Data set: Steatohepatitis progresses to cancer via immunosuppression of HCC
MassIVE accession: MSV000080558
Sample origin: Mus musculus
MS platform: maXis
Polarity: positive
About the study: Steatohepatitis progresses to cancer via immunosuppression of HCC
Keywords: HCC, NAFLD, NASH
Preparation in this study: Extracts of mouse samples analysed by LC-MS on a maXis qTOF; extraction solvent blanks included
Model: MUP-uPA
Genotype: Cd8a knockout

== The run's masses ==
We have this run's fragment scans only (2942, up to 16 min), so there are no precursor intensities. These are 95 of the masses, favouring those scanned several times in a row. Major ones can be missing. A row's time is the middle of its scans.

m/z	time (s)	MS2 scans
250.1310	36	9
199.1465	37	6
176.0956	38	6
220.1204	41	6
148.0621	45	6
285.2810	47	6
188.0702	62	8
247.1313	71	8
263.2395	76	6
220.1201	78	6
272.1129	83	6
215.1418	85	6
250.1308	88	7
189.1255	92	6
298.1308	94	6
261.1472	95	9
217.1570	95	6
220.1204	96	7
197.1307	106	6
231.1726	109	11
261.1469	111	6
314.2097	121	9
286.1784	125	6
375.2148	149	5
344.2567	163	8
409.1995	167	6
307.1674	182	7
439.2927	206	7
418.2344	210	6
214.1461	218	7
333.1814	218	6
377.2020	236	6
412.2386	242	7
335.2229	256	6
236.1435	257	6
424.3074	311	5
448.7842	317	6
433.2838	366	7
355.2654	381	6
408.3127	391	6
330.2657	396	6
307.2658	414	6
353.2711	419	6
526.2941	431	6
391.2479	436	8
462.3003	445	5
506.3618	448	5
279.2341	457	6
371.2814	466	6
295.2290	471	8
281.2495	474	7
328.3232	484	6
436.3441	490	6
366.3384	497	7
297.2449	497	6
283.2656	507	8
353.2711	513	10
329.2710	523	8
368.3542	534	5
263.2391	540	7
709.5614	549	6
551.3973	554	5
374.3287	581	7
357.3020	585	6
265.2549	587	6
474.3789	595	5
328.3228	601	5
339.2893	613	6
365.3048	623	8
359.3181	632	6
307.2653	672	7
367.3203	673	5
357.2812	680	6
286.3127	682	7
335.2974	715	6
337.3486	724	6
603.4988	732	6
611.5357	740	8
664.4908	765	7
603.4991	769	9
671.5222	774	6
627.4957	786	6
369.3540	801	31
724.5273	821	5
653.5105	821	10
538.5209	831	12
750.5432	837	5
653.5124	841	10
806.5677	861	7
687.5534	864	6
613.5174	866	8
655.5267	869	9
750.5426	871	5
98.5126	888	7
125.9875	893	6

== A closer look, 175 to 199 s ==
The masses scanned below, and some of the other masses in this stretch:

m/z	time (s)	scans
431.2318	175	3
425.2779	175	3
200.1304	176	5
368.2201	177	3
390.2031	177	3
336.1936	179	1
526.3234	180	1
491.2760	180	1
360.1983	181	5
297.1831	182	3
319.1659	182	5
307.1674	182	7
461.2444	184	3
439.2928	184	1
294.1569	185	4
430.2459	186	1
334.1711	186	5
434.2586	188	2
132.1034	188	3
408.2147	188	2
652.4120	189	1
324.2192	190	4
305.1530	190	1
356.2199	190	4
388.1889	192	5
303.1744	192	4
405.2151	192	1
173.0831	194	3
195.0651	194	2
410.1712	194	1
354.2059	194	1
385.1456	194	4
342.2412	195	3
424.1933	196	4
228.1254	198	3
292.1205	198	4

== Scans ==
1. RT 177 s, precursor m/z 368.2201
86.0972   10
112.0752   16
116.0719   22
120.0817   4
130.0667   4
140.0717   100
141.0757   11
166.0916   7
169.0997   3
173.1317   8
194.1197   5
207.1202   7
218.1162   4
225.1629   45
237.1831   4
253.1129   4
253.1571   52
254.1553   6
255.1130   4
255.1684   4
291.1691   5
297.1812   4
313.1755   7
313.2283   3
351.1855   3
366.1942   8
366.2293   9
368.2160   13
Ion C18H30N3O5+, likely [M+H]+ of C18H29N3O5; structure open. Likely class: Polypeptides.
Assigned peaks: 86.0972 = C5H12N+; 112.0752 = C6H10NO+; 116.0719 = C5H10NO2+; 120.0817 = C8H10N+; 130.0667 = C9H8N+; 140.0717 = C7H10NO2+; 173.1317 = C13H17+ loss of C5H13N3O5; 194.1197 = C11H16NO2+ loss of C7H14N2O3; 207.1202 = C16H15+; 253.1571 = C13H21N2O3+ loss of C5H9NO2; 254.1553 = C17H20NO+; 255.1130 = C15H15N2O2+; 291.1691 = C16H23N2O3+ loss of C2H7NO2; 313.1755 = C15H25N2O5+ loss of C3H5N; 368.2160 = C18H30N3O5+ precursor
Chance of each structure for C18H29N3O5 [M+H]+: 0.09 CCC(C)C(NC(=O)C1CCCN1C(C)=O)C(=O)N1CCCC1C(=O)O (in silico); 0.08 CC(=O)N1CCCC1C(=O)NC(CC(C)C)C(=O)N1CCCC1C(=O)O (in silico); 0.83 none of these

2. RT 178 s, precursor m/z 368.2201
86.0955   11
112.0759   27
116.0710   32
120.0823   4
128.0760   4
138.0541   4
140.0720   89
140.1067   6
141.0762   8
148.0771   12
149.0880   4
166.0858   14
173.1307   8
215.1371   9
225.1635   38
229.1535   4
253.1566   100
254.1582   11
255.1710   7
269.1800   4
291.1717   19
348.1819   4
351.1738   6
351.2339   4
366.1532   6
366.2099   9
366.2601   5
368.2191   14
Ion C18H30N3O5+, likely [M+H]+ of C18H29N3O5; structure open. Likely class: Polypeptides.
Assigned peaks: 86.0955 = C5H12N+; 112.0759 = C6H10NO+; 116.0710 = C5H10NO2+; 138.0541 = C7H8NO2+; 140.0720 = C7H10NO2+; 140.1067 = C8H14NO+; 148.0771 = C9H10NO+; 166.0858 = C9H12NO2+; 173.1307 = C8H17N2O2+ loss of C10H13NO3; 229.1535 = C11H21N2O3+ loss of C7H9NO2; 253.1566 = C13H21N2O3+ loss of C5H9NO2; 255.1710 = C13H23N2O3+ loss of C5H7NO2; 291.1717 = C16H23N2O3+ loss of C2H7NO2; 368.2191 = C18H30N3O5+ precursor
Chance of each structure for C18H29N3O5 [M+H]+: 0.09 CCC(C)C(NC(=O)C1CCCN1C(C)=O)C(=O)N1CCCC1C(=O)O (in silico); 0.08 CC(=O)N1CCCC1C(=O)NC(CC(C)C)C(=O)N1CCCC1C(=O)O (in silico); 0.83 none of these

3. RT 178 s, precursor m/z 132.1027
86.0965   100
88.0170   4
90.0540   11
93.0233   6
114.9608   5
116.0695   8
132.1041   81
Ion C6H14NO2+, likely [M+H]+ of C6H13NO2; structure open. Likely class: Carboxylic acids and derivatives.
Assigned peaks: 86.0965 = C5H12N+ loss of CH2O2; 90.0540 = C3H8NO2+ loss of C3H6; 116.0695 = C5H10NO2+ loss of CH4; 132.1041 = C6H14NO2+ precursor
Chance of each structure for C6H13NO2 [M+H]+: 0.07 2-(propylamino)propanoic acid, CCCNC(C)C(=O)O; 0.07 Leucine, CC(C)CC(N)C(=O)O; 0.86 none of these

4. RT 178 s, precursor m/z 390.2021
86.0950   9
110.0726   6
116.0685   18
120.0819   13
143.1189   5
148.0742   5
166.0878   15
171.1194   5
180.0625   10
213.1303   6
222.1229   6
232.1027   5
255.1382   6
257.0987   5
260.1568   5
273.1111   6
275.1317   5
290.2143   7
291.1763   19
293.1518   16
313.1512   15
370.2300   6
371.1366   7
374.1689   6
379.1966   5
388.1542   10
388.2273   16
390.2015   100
Comes out with scan 1, and the two masses fit one molecule, C18H29N3O5, as [M+H]+ there and [M+Na]+ here. So this ion is probably C18H29N3NaO5+.
Assigned peaks: 86.0950 = C5H12N+; 110.0726 = C5H8N3+; 120.0819 = C8H10N+; 143.1189 = C7H15N2O+; 166.0878 = C9H12NO2+; 171.1194 = C13H15+; 213.1303 = C15H17O+; 260.1568 = C9H23N3NaO4+ loss of C9H6O; 275.1317 = C16H19O4+; 313.1512 = C16H22N2NaO3+ loss of C2H7NO2; 374.1689 = C17H25N3NaO5+ loss of CH4; 390.2015 = C18H29N3NaO5+ precursor

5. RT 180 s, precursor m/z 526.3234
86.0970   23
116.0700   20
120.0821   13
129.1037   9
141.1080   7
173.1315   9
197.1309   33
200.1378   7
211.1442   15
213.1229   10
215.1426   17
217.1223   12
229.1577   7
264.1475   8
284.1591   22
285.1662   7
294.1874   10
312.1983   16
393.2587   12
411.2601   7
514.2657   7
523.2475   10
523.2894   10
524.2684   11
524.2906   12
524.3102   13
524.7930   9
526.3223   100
Ion C25H44N5O7+, likely [M+H]+ of C25H43N5O7; structure open. Likely class: Polypeptides. This scan alone may not settle the call.
Assigned peaks: 86.0970 = C5H12N+; 120.0821 = C8H10N+; 129.1037 = C6H13N2O+; 197.1309 = C10H17N2O2+; 211.1442 = C11H19N2O2+; 217.1223 = C14H17O2+; 393.2587 = C18H37N2O7+ loss of C7H7N3; 411.2601 = C20H35N4O5+ loss of C5H9NO2; 526.3223 = C25H44N5O7+ precursor

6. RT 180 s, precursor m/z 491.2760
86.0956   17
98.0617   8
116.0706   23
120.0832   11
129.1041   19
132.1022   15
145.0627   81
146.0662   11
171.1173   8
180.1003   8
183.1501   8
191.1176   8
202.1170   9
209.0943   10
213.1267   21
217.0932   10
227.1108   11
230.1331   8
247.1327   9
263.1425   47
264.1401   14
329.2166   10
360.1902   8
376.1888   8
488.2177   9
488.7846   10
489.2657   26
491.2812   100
By mass alone: 116.0706 C5H10NO2+, 86.0956 C5H12N+. Often a marker: 86.0956 (leucine or isoleucine immonium); isomers are possible. No confident formula. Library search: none.

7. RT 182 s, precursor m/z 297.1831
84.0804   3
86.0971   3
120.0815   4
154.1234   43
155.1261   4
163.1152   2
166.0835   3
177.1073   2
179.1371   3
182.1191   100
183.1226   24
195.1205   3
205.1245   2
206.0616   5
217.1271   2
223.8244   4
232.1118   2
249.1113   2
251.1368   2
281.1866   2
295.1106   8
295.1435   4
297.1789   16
Ion C15H25N2O4+, likely [M+H]+ of C15H24N2O4; structure open.
Assigned peaks: 154.1234 = C9H16NO+ loss of C6H9NO3; 182.1191 = C10H16NO2+ loss of C5H9NO2

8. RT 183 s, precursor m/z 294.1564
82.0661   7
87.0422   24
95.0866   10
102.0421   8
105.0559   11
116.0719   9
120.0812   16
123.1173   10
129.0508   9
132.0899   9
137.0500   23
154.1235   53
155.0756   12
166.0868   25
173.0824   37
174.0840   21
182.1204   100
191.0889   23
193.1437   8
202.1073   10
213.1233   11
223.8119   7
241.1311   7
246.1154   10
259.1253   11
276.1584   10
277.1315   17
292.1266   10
Precursor loses NH3 to 277.1315. By mass alone: 116.0719 C5H10NO2+, 95.0866 C7H11+, 82.0661 C5H8N+. No confident formula. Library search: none.

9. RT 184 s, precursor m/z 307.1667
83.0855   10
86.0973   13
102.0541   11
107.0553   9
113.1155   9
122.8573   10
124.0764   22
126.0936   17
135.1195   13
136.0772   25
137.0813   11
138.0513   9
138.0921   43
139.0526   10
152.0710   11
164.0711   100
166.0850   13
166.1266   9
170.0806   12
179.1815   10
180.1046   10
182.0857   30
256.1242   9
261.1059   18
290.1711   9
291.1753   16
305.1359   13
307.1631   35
Ion C16H23N2O4+, likely [M+H]+ of C16H22N2O4; structure open. This scan alone may not settle the call.
Assigned peaks: 83.0855 = C6H11+; 86.0973 = C5H12N+; 102.0541 = C4H8NO2+; 124.0764 = C7H10NO+ loss of C9H13NO3; 126.0936 = C7H12NO+ loss of C9H11NO3; 136.0772 = C8H10NO+ loss of C8H13NO3; 138.0921 = C8H12NO+ loss of C8H11NO3; 139.0526 = C6H7N2O2+ loss of C10H16O2; 152.0710 = C8H10NO2+ loss of C8H13NO2; 164.0711 = C9H10NO2+ loss of C7H13NO2; 170.0806 = C8H12NO3+ loss of C8H11NO; 179.1815 = C13H23+ loss of C3N2O4; 180.1046 = C10H14NO2+ loss of C6H9NO2

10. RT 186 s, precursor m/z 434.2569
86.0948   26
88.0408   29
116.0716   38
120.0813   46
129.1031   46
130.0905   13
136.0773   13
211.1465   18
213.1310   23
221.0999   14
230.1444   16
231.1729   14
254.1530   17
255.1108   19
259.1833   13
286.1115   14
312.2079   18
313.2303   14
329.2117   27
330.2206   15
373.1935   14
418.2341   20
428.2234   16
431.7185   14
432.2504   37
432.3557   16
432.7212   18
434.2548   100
By mass alone: 116.0716 C5H10NO2+, 88.0408 C3H6NO2+. No confident formula. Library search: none.

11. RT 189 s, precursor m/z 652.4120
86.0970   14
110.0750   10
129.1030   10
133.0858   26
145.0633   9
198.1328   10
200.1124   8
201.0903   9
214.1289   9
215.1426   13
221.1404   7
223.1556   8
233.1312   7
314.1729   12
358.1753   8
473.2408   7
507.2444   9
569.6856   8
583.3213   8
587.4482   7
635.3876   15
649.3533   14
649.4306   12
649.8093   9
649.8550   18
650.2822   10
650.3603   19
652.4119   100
The ion is C28H62NO15+. This scan alone may not settle the call.

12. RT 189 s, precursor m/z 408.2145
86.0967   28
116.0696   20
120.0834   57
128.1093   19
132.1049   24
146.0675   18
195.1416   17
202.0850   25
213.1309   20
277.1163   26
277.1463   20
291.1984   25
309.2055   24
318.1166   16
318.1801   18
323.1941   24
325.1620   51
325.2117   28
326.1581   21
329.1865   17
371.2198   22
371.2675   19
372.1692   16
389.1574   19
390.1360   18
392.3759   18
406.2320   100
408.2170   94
Tentative composition C20H30N3O6+. This scan alone may not settle the call.
Assigned peaks: 86.0967 = C5H12N+; 116.0696 = C5H10NO2+; 128.1093 = C7H14NO+; 213.1309 = C15H17O+ loss of C5H13N3O5; 277.1463 = C16H21O4+ loss of C4H9N3O2; 291.1984 = C18H27O3+ loss of C2H3N3O3; 309.2055 = C18H29O4+ loss of C2HN3O2; 325.2117 = C17H29N2O4+ loss of C3HNO2; 326.1581 = C16H24NO6+ loss of C4H6N2; 329.1865 = C19H25N2O3+ loss of CH5NO3; 408.2170 = C20H30N3O6+ precursor
Chance of each structure for C20H29N3O6 [M+H]+: 0.09 Phe-Glu-Ile, CCC(C)C(NC(=O)C(CCC(=O)O)NC(=O)C(N)Cc1ccccc1)C(=O)O; 0.03 Glu-Phe-Ile, CCC(C)C(NC(=O)C(Cc1ccccc1)NC(=O)C(N)CCC(=O)O)C(=O)O; 0.03 Glu-Phe-Leu, CC(C)CC(NC(=O)C(Cc1ccccc1)NC(=O)C(N)CCC(=O)O)C(=O)O; 0.85 none of these

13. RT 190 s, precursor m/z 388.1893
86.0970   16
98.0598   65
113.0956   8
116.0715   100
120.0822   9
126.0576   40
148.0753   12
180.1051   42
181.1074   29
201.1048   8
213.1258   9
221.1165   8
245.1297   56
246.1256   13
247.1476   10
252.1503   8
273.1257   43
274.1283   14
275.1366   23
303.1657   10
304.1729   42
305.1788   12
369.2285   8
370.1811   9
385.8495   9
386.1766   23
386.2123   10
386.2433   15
Ion C20H26N3O5+, likely [M+H]+ of C20H25N3O5; structure open. Likely class: Carboxylic acids and derivatives.
Assigned peaks: 86.0970 = C5H12N+; 98.0598 = C5H8NO+; 113.0956 = C7H13O+; 116.0715 = C5H10NO2+; 120.0822 = C8H10N+; 148.0753 = C9H10NO+; 181.1074 = C7H17O5+; 201.1048 = C12H13N2O+ loss of C8H13NO4; 213.1258 = C10H17N2O3+ loss of C10H9NO2; 245.1297 = C14H17N2O2+ loss of C6H9NO3; 246.1256 = C13H16N3O2+ loss of C7H10O3; 252.1503 = C16H18N3+ loss of C4H8O5; 273.1257 = C15H17N2O3+ loss of C5H9NO2; 370.1811 = C20H24N3O4+ loss of H2O
Chance of each structure for C20H25N3O5 [M+H]+: 0.20 O=CN1CCCC1C(=O)NC(Cc1ccccc1)C(=O)N1CCCC1C(=O)O (in silico); 0.80 none of these

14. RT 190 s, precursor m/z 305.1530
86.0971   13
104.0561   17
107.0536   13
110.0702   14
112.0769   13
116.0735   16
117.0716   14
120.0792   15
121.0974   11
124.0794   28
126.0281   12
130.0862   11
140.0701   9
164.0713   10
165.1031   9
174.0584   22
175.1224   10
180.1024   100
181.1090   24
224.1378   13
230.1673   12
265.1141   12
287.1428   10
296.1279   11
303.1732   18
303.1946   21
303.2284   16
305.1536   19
By mass alone: 86.0971 C5H12N+. No confident formula. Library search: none.

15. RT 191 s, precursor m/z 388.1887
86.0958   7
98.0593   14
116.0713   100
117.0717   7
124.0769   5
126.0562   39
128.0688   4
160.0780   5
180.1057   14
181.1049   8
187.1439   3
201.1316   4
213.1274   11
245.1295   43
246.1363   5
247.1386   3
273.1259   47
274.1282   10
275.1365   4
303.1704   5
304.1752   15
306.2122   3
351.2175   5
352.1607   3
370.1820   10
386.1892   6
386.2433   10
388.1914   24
Ion C20H26N3O5+, likely [M+H]+ of C20H25N3O5; structure open. Likely class: Carboxylic acids and derivatives.
Assigned peaks: 86.0958 = C5H12N+; 98.0593 = C5H8NO+; 116.0713 = C5H10NO2+; 124.0769 = C7H10NO+; 126.0562 = C6H8NO2+; 160.0780 = C10H10NO+; 213.1274 = C15H17O+ loss of C5H9N3O4; 245.1295 = C14H17N2O2+ loss of C6H9NO3; 246.1363 = C11H20NO5+ loss of C9H6N2; 273.1259 = C15H17N2O3+ loss of C5H9NO2; 303.1704 = C17H23N2O3+ loss of C3H3NO2; 370.1820 = C20H24N3O4+ loss of H2O; 388.1914 = C20H26N3O5+ precursor
Chance of each structure for C20H25N3O5 [M+H]+: 0.20 O=CN1CCCC1C(=O)NC(Cc1ccccc1)C(=O)N1CCCC1C(=O)O (in silico); 0.80 none of these

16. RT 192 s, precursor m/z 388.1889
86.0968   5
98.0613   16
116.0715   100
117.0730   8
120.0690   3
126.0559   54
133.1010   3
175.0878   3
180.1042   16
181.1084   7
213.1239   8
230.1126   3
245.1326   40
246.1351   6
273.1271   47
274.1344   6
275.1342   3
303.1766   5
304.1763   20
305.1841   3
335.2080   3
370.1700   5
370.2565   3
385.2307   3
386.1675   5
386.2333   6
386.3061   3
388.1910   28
Ion C20H26N3O5+, likely [M+H]+ of C20H25N3O5; structure open. Likely class: Carboxylic acids and derivatives.
Assigned peaks: 86.0968 = C5H12N+; 98.0613 = C5H8NO+; 116.0715 = C5H10NO2+; 126.0559 = C6H8NO2+; 180.1042 = C10H14NO2+; 213.1239 = C10H17N2O3+ loss of C10H9NO2; 274.1344 = C18H16N3+; 388.1910 = C20H26N3O5+ precursor
Chance of each structure for C20H25N3O5 [M+H]+: 0.20 O=CN1CCCC1C(=O)NC(Cc1ccccc1)C(=O)N1CCCC1C(=O)O (in silico); 0.80 none of these

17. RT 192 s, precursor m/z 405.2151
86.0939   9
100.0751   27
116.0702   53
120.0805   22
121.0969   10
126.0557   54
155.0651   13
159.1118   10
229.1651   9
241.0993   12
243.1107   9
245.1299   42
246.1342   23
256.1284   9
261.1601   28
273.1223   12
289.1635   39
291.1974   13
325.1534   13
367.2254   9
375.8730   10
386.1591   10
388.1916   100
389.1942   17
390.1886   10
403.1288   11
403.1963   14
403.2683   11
Elutes with scan 13, and the two masses fit one molecule, C20H25N3O5, as [M+H]+ there and [M+NH4]+ here. Going by this scan only: Precursor loses NH3 to 388.1916. Formula candidates: C20H29N4O5+, score 0.62. Assuming C20H29N4O5+: fragment formulas: 388.1916 C20H26N3O5+, 291.1974 C18H27O3+, 256.1284 C11H18N3O4+, 246.1342 C11H20NO5+, 245.1299 C14H17N2O2+, 243.1107 C9H15N4O4+, 241.0993 C14H13N2O2+, 229.1651 C10H21N4O2+, 126.0557 C6H8NO2+, 121.0969 C4H13N2O2+, 120.0805 C8H10N+, 116.0702 C5H10NO2+, 100.0751 C5H10NO+. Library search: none.

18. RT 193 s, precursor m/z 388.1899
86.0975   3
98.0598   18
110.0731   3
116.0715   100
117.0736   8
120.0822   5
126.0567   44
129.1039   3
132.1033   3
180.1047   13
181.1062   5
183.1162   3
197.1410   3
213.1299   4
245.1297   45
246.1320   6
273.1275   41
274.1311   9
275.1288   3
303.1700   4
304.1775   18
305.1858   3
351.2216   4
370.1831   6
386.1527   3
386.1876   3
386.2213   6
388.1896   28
Ion C20H26N3O5+, likely [M+H]+ of C20H25N3O5; structure open. Likely class: Carboxylic acids and derivatives.
Assigned peaks: 98.0598 = C5H8NO+; 116.0715 = C5H10NO2+; 120.0822 = C8H10N+; 126.0567 = C6H8NO2+; 180.1047 = C10H14NO2+; 245.1297 = C14H17N2O2+ loss of C6H9NO3; 388.1896 = C20H26N3O5+ precursor
Chance of each structure for C20H25N3O5 [M+H]+: 0.20 O=CN1CCCC1C(=O)NC(Cc1ccccc1)C(=O)N1CCCC1C(=O)O (in silico); 0.80 none of these

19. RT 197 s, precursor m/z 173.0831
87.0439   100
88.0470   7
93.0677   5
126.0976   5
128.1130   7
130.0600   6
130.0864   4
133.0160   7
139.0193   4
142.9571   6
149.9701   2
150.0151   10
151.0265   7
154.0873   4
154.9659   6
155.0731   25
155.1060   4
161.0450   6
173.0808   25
The ion at 87.0439 would be the monomer if this is a proton-bound dimer. Precursor loses H2O to 155.0731. Formula candidates: C8H13O4+, score 0.11. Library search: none.

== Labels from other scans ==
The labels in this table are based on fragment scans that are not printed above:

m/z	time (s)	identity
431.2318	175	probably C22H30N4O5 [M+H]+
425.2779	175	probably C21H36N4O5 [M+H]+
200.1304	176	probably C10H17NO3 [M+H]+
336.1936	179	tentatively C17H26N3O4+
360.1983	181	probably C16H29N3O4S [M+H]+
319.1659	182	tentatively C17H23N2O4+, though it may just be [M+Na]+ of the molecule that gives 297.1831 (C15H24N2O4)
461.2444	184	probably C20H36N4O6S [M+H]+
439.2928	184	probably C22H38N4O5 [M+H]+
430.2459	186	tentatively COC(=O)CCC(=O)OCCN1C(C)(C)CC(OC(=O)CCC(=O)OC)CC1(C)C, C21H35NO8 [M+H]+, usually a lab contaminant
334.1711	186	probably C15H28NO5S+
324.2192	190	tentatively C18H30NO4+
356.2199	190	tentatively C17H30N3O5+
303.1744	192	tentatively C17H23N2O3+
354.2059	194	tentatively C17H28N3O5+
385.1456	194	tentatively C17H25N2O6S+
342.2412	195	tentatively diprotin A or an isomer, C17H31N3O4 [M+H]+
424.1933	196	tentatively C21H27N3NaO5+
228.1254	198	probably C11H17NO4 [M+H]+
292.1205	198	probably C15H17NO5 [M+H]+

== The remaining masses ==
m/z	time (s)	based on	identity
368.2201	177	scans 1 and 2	probably C18H29N3O5 [M+H]+
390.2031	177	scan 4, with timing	probably [M+Na]+ of the molecule that gives 368.2201 (C18H29N3O5)
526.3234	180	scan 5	probably C25H43N5O7 [M+H]+
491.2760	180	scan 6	unassigned
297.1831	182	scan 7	probably C15H24N2O4 [M+H]+
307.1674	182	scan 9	probably C16H22N2O4 [M+H]+
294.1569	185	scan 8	unassigned
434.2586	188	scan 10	unassigned
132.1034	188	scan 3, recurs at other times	probably C6H13NO2 [M+H]+ (perhaps background, or a peak's tail)
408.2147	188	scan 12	tentatively C20H30N3O6+
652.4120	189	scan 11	probably C28H62NO15+
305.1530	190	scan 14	unassigned
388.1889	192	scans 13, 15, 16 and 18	probably C20H25N3O5 [M+H]+
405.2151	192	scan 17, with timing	probably [M+NH4]+ of the molecule that gives 388.1889 (C20H25N3O5)
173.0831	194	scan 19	unassigned
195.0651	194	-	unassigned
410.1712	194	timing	probably [M+Na]+ of the molecule that gives 388.1889 (C20H25N3O5)

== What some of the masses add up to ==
- At 177 s, 2 masses probably come from one molecule, C18H29N3O5: 368.2201 [M+H]+ and 390.2031 [M+Na]+.
- At 192 s, 3 masses probably come from one molecule, C20H25N3O5: 388.1889 [M+H]+, 410.1712 [M+Na]+ and 405.2151 [M+NH4]+.